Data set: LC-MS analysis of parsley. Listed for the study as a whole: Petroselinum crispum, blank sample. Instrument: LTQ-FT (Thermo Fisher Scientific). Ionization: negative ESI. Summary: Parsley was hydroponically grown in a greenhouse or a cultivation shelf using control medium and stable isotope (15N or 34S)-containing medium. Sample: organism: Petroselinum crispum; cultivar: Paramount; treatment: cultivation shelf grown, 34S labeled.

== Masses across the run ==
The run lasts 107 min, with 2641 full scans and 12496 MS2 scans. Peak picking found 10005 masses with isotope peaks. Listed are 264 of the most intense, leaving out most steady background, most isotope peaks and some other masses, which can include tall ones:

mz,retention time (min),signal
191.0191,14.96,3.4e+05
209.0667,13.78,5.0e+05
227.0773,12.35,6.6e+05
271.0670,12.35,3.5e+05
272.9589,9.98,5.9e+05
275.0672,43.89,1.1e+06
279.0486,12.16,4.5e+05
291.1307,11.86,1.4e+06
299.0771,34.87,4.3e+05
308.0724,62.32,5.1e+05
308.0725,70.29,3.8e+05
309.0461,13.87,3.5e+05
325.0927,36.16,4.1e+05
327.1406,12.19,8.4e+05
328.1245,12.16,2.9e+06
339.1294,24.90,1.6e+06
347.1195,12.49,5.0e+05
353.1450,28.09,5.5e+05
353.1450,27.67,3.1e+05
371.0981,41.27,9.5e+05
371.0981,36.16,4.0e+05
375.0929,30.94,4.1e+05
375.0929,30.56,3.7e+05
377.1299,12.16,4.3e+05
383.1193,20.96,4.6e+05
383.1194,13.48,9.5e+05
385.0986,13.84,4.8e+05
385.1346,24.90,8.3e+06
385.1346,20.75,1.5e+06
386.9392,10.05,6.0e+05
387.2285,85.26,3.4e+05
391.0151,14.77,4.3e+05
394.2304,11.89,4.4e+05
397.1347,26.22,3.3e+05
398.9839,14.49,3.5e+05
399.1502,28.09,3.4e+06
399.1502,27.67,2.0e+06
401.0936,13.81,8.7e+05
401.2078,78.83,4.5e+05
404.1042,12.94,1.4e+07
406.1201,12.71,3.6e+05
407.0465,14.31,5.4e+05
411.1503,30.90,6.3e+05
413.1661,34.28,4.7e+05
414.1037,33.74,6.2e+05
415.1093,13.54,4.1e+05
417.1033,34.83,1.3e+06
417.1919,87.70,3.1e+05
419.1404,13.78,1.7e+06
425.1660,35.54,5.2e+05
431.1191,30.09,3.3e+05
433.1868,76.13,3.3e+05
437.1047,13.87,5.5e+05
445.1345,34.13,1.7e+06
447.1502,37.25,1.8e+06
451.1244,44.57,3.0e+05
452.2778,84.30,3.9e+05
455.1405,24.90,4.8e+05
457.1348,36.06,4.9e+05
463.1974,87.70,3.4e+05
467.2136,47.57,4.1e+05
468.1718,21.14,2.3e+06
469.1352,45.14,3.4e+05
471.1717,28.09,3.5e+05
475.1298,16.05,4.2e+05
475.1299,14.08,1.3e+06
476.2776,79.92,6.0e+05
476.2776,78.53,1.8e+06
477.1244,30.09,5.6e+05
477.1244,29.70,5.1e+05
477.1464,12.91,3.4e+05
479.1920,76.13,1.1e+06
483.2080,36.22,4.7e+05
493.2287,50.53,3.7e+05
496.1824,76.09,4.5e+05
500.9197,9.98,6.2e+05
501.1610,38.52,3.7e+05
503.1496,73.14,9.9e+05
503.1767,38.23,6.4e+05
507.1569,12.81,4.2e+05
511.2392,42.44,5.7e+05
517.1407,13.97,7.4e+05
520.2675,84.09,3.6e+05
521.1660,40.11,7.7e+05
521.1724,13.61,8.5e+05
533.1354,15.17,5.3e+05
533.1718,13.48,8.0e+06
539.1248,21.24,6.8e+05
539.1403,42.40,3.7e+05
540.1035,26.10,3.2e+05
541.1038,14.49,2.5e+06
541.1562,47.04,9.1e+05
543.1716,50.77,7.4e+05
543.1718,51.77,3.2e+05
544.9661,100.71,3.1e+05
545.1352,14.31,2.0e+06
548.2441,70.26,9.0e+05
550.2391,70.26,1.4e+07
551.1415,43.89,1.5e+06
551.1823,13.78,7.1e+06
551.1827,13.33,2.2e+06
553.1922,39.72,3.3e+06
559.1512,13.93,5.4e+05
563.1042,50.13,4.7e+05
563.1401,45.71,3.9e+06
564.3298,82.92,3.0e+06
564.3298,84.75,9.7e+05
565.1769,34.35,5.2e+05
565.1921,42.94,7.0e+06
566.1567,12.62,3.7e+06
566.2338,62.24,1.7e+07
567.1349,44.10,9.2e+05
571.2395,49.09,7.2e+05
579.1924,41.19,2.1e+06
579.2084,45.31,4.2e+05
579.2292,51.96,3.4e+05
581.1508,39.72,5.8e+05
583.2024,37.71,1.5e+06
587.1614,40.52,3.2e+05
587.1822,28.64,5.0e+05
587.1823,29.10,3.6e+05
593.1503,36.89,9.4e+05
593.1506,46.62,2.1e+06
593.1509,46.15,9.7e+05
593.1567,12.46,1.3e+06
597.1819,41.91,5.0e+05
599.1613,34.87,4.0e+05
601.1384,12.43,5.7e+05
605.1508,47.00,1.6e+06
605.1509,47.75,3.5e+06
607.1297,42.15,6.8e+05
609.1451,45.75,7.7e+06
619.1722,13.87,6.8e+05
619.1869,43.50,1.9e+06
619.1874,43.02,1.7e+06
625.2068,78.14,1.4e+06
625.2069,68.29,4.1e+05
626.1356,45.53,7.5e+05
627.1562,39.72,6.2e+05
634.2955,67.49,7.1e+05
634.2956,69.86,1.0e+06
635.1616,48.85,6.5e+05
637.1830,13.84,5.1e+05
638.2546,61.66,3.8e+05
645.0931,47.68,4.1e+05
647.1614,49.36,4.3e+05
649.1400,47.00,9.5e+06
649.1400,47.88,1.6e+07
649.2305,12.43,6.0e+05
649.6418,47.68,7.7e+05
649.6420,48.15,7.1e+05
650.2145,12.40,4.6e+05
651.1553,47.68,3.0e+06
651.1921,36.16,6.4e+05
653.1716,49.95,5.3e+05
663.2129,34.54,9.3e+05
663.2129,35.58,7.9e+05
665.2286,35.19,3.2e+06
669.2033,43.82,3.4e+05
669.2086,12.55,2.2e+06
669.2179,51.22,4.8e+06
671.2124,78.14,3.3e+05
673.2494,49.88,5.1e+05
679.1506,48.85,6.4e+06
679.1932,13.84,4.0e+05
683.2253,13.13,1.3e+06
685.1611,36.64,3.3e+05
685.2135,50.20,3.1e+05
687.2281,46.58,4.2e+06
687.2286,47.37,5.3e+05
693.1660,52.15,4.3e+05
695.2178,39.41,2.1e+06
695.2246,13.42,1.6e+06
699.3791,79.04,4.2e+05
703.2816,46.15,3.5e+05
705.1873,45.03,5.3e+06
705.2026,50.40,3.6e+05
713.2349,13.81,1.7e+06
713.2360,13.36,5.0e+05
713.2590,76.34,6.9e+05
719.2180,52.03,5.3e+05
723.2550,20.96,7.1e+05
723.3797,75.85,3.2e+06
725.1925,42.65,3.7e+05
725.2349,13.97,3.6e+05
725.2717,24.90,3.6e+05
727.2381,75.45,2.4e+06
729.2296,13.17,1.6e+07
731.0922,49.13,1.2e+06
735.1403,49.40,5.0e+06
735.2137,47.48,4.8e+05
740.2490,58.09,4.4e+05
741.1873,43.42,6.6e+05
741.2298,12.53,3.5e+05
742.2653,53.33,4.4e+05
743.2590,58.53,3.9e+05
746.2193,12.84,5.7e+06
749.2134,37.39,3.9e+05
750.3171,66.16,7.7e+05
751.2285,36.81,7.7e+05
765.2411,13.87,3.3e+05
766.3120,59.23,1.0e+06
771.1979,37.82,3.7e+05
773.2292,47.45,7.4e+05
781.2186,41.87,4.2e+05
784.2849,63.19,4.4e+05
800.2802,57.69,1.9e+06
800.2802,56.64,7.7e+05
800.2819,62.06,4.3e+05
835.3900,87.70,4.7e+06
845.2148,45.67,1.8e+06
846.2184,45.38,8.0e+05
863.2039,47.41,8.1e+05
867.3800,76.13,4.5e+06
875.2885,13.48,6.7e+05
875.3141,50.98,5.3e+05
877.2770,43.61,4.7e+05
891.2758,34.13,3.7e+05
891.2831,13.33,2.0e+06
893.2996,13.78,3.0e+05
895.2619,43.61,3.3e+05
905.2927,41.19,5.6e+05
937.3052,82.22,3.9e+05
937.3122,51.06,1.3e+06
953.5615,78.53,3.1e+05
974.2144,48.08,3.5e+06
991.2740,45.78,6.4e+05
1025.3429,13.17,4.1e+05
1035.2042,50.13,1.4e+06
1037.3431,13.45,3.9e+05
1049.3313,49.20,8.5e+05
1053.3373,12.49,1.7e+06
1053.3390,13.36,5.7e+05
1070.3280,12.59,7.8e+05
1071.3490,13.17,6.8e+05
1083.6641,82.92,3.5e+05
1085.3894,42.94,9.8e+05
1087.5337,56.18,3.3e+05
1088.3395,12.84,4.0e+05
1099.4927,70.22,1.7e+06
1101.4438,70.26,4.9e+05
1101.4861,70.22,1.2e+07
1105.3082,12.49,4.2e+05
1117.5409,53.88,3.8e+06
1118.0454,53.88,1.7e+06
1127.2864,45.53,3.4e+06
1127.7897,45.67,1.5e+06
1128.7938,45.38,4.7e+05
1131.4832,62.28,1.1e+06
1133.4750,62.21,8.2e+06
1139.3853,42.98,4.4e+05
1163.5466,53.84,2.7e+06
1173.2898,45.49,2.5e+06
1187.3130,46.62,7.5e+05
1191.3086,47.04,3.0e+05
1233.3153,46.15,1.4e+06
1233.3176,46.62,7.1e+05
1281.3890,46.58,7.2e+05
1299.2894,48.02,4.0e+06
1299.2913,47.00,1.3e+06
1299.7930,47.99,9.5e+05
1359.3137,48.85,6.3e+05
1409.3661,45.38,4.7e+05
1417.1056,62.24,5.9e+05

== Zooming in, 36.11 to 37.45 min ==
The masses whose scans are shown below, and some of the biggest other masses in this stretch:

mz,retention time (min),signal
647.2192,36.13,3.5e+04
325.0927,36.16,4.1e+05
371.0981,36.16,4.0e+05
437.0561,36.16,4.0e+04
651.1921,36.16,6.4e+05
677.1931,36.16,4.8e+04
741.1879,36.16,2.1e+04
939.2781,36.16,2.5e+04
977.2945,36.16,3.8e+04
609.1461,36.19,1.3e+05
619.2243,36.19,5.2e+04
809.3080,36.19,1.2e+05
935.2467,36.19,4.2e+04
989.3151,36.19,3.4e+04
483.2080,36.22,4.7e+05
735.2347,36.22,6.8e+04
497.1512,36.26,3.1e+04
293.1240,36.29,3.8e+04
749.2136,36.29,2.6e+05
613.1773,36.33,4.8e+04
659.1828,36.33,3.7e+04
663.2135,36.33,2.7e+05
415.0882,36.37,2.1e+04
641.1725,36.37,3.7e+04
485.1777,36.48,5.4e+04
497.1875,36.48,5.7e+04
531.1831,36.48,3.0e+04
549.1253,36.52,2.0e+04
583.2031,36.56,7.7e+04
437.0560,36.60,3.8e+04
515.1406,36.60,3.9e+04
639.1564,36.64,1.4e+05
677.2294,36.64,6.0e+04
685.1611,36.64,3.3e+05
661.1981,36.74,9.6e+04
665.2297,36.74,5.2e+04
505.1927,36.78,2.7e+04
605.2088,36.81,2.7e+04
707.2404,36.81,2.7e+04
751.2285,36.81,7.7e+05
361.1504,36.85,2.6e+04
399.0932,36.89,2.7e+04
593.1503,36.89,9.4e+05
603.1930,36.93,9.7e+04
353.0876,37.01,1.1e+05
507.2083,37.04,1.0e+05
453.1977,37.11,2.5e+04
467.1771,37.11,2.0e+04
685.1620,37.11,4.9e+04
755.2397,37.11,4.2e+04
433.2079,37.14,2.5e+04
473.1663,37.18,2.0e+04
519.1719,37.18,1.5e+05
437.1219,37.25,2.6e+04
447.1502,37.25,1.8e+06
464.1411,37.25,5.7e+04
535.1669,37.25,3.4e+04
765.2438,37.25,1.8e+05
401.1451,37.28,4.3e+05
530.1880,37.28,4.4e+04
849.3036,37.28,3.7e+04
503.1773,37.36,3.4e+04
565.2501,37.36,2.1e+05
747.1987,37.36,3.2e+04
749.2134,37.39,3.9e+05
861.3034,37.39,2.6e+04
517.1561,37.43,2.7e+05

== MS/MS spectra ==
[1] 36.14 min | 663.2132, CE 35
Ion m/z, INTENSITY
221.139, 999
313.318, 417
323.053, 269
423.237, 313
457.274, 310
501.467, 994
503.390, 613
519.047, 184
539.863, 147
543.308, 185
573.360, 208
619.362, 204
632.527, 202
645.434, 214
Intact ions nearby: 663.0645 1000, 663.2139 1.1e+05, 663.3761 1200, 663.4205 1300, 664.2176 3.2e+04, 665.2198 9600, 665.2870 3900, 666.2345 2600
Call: Best ion formula, uncertain: C28H39O18-. Some main peaks are unassigned, so the spectrum may be mixed.

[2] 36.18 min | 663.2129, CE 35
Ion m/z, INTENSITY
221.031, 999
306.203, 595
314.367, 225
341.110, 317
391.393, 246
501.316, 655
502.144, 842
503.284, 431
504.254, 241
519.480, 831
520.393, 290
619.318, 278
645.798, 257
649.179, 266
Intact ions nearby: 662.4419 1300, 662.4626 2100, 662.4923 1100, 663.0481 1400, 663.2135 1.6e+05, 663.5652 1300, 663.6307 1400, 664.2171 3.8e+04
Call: Best ion formula, uncertain: C28H39O18-. Some main peaks are unassigned, so the spectrum may be mixed.

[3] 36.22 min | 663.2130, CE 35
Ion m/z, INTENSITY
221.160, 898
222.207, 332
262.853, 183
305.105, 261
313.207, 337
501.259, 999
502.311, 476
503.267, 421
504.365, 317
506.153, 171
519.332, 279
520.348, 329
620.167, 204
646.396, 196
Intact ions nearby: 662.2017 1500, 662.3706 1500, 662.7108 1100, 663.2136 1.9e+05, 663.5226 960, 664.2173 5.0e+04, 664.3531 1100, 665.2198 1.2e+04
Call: Best ion formula, uncertain: C28H39O18-. This scan alone may not settle the call. Some main peaks are unassigned, so the spectrum may be mixed.

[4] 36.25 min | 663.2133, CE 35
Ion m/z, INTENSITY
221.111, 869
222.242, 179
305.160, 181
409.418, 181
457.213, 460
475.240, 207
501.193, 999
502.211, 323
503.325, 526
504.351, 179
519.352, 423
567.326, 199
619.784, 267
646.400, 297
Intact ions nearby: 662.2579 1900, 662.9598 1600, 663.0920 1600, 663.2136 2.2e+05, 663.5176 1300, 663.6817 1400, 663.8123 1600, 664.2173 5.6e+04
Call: Best ion formula, uncertain: C28H39O18-. This scan alone may not settle the call. Some main peaks are unassigned, so the spectrum may be mixed.

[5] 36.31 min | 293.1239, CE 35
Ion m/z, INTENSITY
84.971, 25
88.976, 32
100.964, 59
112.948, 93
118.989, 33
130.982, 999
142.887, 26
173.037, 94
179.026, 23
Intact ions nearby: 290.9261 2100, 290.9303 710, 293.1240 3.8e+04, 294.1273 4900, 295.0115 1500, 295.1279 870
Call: The ion is C12H21O8-. This scan alone may not settle the call. Some main peaks are unassigned, so the spectrum may be mixed.

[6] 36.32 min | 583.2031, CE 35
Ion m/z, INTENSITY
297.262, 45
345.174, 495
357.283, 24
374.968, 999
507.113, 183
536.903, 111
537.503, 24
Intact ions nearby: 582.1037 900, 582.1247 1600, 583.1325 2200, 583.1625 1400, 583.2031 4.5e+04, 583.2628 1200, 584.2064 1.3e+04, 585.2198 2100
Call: Best ion formula, uncertain: C27H35O14-. This scan alone may not settle the call. Some main peaks are unassigned, so the spectrum may be mixed.

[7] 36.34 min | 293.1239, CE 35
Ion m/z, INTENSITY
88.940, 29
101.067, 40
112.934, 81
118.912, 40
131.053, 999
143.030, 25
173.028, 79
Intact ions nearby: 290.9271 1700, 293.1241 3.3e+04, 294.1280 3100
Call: The ion is C12H21O8-. This scan alone may not settle the call. Some main peaks are unassigned, so the spectrum may be mixed.

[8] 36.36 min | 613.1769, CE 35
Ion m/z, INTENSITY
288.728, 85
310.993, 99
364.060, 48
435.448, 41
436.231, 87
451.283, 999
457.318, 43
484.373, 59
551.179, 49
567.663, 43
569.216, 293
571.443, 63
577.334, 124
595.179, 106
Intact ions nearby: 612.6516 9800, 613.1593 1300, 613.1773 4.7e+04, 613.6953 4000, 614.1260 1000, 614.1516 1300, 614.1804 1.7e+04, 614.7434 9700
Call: Best ion formula, uncertain: C27H33O16-. Some main peaks are unassigned, so the spectrum may be mixed.

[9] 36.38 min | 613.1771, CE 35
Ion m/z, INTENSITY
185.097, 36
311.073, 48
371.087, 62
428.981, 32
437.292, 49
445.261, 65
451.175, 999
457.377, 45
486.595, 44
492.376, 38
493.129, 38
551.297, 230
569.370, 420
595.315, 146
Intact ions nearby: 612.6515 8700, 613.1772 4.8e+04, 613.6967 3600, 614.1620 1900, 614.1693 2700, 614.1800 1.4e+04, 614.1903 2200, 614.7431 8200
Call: Best ion formula, uncertain: C27H33O16-. This ion alone may not settle the call.

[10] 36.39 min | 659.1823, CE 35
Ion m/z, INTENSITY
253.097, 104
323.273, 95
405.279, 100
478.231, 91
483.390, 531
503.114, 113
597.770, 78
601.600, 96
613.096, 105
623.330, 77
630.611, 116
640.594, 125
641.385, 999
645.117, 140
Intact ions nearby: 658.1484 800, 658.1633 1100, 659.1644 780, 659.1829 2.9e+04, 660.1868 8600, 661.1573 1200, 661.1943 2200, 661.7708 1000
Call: Best ion formula, uncertain: C28H35O18-. Some main peaks are unassigned, so the spectrum may be mixed.

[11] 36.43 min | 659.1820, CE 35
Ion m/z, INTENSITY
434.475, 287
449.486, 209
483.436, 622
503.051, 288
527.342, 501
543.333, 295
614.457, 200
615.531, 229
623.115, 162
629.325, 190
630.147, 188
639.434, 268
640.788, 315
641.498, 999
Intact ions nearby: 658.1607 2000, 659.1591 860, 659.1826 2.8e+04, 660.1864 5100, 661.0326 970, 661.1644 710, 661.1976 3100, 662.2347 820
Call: Best ion formula, uncertain: C28H35O18-. Some main peaks are unassigned, so the spectrum may be mixed.

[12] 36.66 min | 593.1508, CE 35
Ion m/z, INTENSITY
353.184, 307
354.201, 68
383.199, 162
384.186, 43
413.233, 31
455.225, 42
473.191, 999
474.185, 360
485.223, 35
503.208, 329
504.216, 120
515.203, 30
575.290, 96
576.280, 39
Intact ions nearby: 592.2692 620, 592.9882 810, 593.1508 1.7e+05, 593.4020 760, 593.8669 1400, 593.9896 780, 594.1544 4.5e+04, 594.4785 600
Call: Best ion formula, uncertain: C27H29O15-. This scan alone may not settle the call. Some main peaks are unassigned, so the spectrum may be mixed.

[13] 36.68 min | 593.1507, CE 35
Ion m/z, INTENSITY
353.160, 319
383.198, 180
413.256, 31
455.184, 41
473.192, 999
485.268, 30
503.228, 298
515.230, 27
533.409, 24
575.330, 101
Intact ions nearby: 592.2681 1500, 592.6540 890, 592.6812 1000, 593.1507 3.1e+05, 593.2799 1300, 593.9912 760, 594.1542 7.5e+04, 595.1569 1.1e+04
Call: Best ion formula, uncertain: C27H29O15-. This scan alone may not settle the call. Some main peaks are unassigned, so the spectrum may be mixed.

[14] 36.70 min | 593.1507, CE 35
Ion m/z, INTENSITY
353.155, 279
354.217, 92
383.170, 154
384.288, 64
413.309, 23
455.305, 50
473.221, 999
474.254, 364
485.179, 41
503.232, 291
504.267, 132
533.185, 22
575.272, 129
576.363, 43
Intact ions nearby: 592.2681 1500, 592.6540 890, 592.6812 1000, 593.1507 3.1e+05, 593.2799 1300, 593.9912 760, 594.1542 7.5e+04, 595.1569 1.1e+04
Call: Best ion formula, uncertain: C27H29O15-. Some main peaks are unassigned, so the spectrum may be mixed.

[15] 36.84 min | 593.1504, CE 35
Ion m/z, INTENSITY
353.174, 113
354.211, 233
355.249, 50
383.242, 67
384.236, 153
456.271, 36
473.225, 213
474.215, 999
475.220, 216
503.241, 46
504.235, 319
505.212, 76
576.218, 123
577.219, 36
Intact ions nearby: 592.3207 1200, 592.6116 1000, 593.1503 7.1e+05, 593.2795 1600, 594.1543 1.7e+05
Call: Best ion formula, uncertain: C27H29O15-. This scan alone may not settle the call. Some main peaks are unassigned, so the spectrum may be mixed.

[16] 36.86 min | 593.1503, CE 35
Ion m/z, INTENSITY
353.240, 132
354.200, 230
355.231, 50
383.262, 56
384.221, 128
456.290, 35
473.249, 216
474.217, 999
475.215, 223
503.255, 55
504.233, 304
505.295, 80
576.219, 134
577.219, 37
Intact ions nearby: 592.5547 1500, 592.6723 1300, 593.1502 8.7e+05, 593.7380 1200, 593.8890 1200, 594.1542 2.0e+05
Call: Best ion formula, uncertain: C27H29O15-. This scan alone may not settle the call. Some main peaks are unassigned, so the spectrum may be mixed.

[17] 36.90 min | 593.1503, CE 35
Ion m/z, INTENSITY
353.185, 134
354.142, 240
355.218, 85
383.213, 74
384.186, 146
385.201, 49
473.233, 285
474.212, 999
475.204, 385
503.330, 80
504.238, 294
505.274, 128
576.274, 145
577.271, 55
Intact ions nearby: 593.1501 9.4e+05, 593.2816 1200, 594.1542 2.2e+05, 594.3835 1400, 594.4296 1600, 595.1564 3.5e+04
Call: Best ion formula, uncertain: C27H29O15-. This ion alone may not settle the call. Some main peaks are unassigned, so the spectrum may be mixed.

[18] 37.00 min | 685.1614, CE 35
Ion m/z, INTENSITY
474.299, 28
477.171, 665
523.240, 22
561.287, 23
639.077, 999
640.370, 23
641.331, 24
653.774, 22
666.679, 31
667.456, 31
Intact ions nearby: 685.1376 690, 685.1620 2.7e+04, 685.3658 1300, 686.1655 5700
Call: Best ion formula, uncertain: C29H33O19-. This scan alone may not settle the call. Some main peaks are unassigned, so the spectrum may be mixed.

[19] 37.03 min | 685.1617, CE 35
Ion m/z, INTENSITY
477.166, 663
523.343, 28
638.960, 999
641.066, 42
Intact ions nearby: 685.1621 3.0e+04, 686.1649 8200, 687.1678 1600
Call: Best ion formula, uncertain: C29H33O19-. This scan alone may not settle the call. Some main peaks are unassigned, so the spectrum may be mixed.

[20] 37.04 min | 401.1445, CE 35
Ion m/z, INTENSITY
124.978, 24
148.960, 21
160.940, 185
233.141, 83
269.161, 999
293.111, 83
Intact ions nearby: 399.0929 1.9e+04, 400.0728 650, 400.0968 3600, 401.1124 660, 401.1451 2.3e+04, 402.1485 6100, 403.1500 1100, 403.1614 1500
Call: The ion is C18H25O10-. This scan alone may not settle the call. Some main peaks are unassigned, so the spectrum may be mixed.

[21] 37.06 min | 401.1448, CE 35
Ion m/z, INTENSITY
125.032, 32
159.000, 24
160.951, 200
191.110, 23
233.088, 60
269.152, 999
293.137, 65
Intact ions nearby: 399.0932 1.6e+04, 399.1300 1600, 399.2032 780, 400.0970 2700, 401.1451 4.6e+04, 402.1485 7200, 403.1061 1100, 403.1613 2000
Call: The ion is C18H25O10-. This scan alone may not settle the call. Some main peaks are unassigned, so the spectrum may be mixed.

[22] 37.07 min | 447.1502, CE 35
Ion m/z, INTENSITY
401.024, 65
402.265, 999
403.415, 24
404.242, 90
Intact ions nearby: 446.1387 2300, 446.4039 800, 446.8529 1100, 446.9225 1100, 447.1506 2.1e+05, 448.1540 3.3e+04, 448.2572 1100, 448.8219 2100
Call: Elutes with scan 20, and together they fit one molecule, C18H26O10, as [M-H]- there and [M+HCOO]- here. So this ion is probably C19H27O12-.

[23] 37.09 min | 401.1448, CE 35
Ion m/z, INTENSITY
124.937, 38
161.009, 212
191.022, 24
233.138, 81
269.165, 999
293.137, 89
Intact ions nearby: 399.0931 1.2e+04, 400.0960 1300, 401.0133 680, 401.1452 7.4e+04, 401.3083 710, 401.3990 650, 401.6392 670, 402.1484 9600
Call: The ion is C18H25O10-. This scan alone may not settle the call. Some main peaks are unassigned, so the spectrum may be mixed.

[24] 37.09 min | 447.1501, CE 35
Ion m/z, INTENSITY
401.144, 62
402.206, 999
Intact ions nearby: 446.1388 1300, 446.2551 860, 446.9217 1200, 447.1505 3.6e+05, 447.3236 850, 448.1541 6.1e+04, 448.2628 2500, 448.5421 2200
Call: Appears at about the same time as scan 20, and together they fit one molecule, C18H26O10, as [M-H]- there and [M+HCOO]- here. That would make the ion C19H27O12-.

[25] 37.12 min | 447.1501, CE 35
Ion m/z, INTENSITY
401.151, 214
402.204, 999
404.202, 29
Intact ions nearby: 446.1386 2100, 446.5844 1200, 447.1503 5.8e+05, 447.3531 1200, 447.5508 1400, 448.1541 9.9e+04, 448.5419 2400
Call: Appears at about the same time as scan 20, and together they fit one molecule, C18H26O10, as [M-H]- there and [M+HCOO]- here. The ion is then C19H27O12-.

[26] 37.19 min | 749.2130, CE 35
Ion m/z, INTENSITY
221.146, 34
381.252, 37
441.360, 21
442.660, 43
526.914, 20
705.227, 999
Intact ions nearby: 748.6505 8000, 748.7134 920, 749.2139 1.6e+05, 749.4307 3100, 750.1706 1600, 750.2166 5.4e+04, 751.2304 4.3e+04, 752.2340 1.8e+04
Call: Best ion formula, uncertain: C31H41O21-.
Fragment ions:
705.227 C30H41O19- (loss of CO2)

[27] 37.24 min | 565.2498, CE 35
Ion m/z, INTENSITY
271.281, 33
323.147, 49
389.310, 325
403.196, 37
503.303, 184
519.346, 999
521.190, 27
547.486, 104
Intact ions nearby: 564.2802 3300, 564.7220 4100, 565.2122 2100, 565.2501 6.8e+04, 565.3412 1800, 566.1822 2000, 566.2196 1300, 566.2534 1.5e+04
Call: Best ion formula, uncertain: C25H41O14-. This scan alone may not settle the call. Some main peaks are unassigned, so the spectrum may be mixed.

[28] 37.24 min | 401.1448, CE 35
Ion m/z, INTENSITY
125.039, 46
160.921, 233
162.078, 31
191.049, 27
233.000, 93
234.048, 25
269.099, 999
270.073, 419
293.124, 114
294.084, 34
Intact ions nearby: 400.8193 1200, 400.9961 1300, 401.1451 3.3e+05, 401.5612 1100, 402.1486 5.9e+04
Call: Best ion formula, uncertain: C18H25O10-. Some main peaks are unassigned, so the spectrum may be mixed.

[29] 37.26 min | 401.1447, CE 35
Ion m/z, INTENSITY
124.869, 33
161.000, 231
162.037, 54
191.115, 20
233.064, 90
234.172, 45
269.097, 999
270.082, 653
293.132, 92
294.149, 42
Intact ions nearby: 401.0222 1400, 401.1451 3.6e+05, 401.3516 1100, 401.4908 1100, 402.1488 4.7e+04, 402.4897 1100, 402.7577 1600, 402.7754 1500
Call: The ion is C18H25O10-. This scan alone may not settle the call. Some main peaks are unassigned, so the spectrum may be mixed.

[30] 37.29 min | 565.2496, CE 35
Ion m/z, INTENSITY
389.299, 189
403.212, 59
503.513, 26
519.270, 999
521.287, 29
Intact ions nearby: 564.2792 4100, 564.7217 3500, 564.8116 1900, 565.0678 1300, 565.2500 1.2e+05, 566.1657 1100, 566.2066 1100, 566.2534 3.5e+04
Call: Best ion formula, uncertain: C25H41O14-. This scan alone may not settle the call. Some main peaks are unassigned, so the spectrum may be mixed.

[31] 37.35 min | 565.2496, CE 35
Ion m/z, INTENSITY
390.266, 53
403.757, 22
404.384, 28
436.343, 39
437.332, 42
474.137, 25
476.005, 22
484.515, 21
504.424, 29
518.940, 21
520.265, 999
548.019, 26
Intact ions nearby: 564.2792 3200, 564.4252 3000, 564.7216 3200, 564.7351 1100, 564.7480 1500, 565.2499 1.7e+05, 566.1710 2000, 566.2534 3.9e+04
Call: Best ion formula, uncertain: C25H41O14-. This scan alone may not settle the call. Some main peaks are unassigned, so the spectrum may be mixed.

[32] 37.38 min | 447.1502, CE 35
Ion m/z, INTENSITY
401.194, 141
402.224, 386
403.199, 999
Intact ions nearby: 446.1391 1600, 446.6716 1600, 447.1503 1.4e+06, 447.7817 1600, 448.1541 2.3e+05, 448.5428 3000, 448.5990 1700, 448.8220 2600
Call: This mass peaks at the same time as that of scan 20, and the two masses fit one molecule, C18H26O10, as [M-H]- there and [M+HCOO]- here. The ion is then C19H27O12-.

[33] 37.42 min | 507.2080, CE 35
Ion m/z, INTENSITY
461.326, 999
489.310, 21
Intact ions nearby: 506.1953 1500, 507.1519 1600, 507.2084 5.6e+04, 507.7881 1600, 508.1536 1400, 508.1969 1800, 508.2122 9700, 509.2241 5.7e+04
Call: The ion is C22H35O13-. This scan alone may not settle the call. Some main peaks are unassigned, so the spectrum may be mixed.

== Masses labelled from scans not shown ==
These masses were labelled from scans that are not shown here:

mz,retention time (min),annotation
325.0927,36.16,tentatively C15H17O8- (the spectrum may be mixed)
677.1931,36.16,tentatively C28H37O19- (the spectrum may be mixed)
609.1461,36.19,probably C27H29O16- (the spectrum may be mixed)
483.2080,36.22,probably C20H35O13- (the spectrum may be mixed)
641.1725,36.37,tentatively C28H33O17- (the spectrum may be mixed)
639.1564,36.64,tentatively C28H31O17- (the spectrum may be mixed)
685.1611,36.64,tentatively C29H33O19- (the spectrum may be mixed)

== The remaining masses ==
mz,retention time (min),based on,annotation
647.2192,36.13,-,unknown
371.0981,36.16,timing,probably [M+HCOO]- of the molecule that gives 325.0927 (tentatively C15H18O8)
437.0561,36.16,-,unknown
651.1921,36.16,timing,probably [2M-H]- of the molecule that gives 325.0927 (tentatively C15H18O8)
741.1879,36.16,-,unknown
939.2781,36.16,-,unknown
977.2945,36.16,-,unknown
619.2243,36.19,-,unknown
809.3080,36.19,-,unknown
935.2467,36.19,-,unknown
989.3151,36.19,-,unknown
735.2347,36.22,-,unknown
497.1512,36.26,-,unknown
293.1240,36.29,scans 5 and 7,probably C12H21O8- (the spectrum may be mixed)
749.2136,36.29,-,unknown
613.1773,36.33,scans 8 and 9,tentatively C27H33O16- (the spectrum may be mixed)
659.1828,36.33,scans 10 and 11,tentatively C28H35O18- (the spectrum may be mixed)
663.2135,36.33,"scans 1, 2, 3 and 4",tentatively C28H39O18- (the spectrum may be mixed)
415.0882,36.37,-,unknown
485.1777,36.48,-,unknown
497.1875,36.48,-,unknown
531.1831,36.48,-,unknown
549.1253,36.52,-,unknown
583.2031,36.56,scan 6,tentatively C27H35O14- (the spectrum may be mixed)
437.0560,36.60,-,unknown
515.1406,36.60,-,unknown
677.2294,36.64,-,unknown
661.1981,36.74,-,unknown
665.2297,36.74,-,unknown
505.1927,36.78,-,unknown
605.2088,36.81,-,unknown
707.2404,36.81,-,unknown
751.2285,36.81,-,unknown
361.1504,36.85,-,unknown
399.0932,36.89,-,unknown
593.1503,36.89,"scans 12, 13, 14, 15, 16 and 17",tentatively C27H29O15- (the spectrum may be mixed)
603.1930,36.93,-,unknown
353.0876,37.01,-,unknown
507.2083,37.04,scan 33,probably C22H35O13- (the spectrum may be mixed)
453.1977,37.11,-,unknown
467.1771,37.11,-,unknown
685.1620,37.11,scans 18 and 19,tentatively C29H33O19- (the spectrum may be mixed)
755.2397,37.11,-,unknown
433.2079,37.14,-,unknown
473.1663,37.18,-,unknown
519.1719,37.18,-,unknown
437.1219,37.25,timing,probably [M+Cl]- of the molecule that gives 447.1502 (tentatively C18H26O10)
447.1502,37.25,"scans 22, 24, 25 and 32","tentatively C19H27O12- (the spectrum may be mixed), which with 401.1451, 437.1219 and 464.1411 fits [M+HCOO]- of C18H26O10"
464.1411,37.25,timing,probably [M+NO3]- of the molecule that gives 447.1502 (tentatively C18H26O10)
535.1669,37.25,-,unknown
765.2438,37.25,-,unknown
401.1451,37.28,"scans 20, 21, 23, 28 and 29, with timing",probably [M-H]- of the molecule that gives 447.1502 (tentatively C18H26O10)
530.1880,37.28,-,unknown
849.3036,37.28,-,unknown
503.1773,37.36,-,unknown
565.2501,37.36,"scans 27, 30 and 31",tentatively C25H41O14- (the spectrum may be mixed)
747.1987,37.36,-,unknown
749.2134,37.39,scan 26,tentatively C31H41O21-
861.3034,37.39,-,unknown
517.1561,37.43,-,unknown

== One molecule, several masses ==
- At 36.16 min, 3 masses probably come from one molecule, C15H18O8: 325.0927 [M-H]-, 371.0981 [M+HCOO]- and 651.1921 [2M-H]-.
- At 37.25 min, 4 masses probably come from one molecule, C18H26O10: 447.1502 [M+HCOO]-, 401.1451 [M-H]-, 437.1219 [M+Cl]- and 464.1411 [M+NO3]-.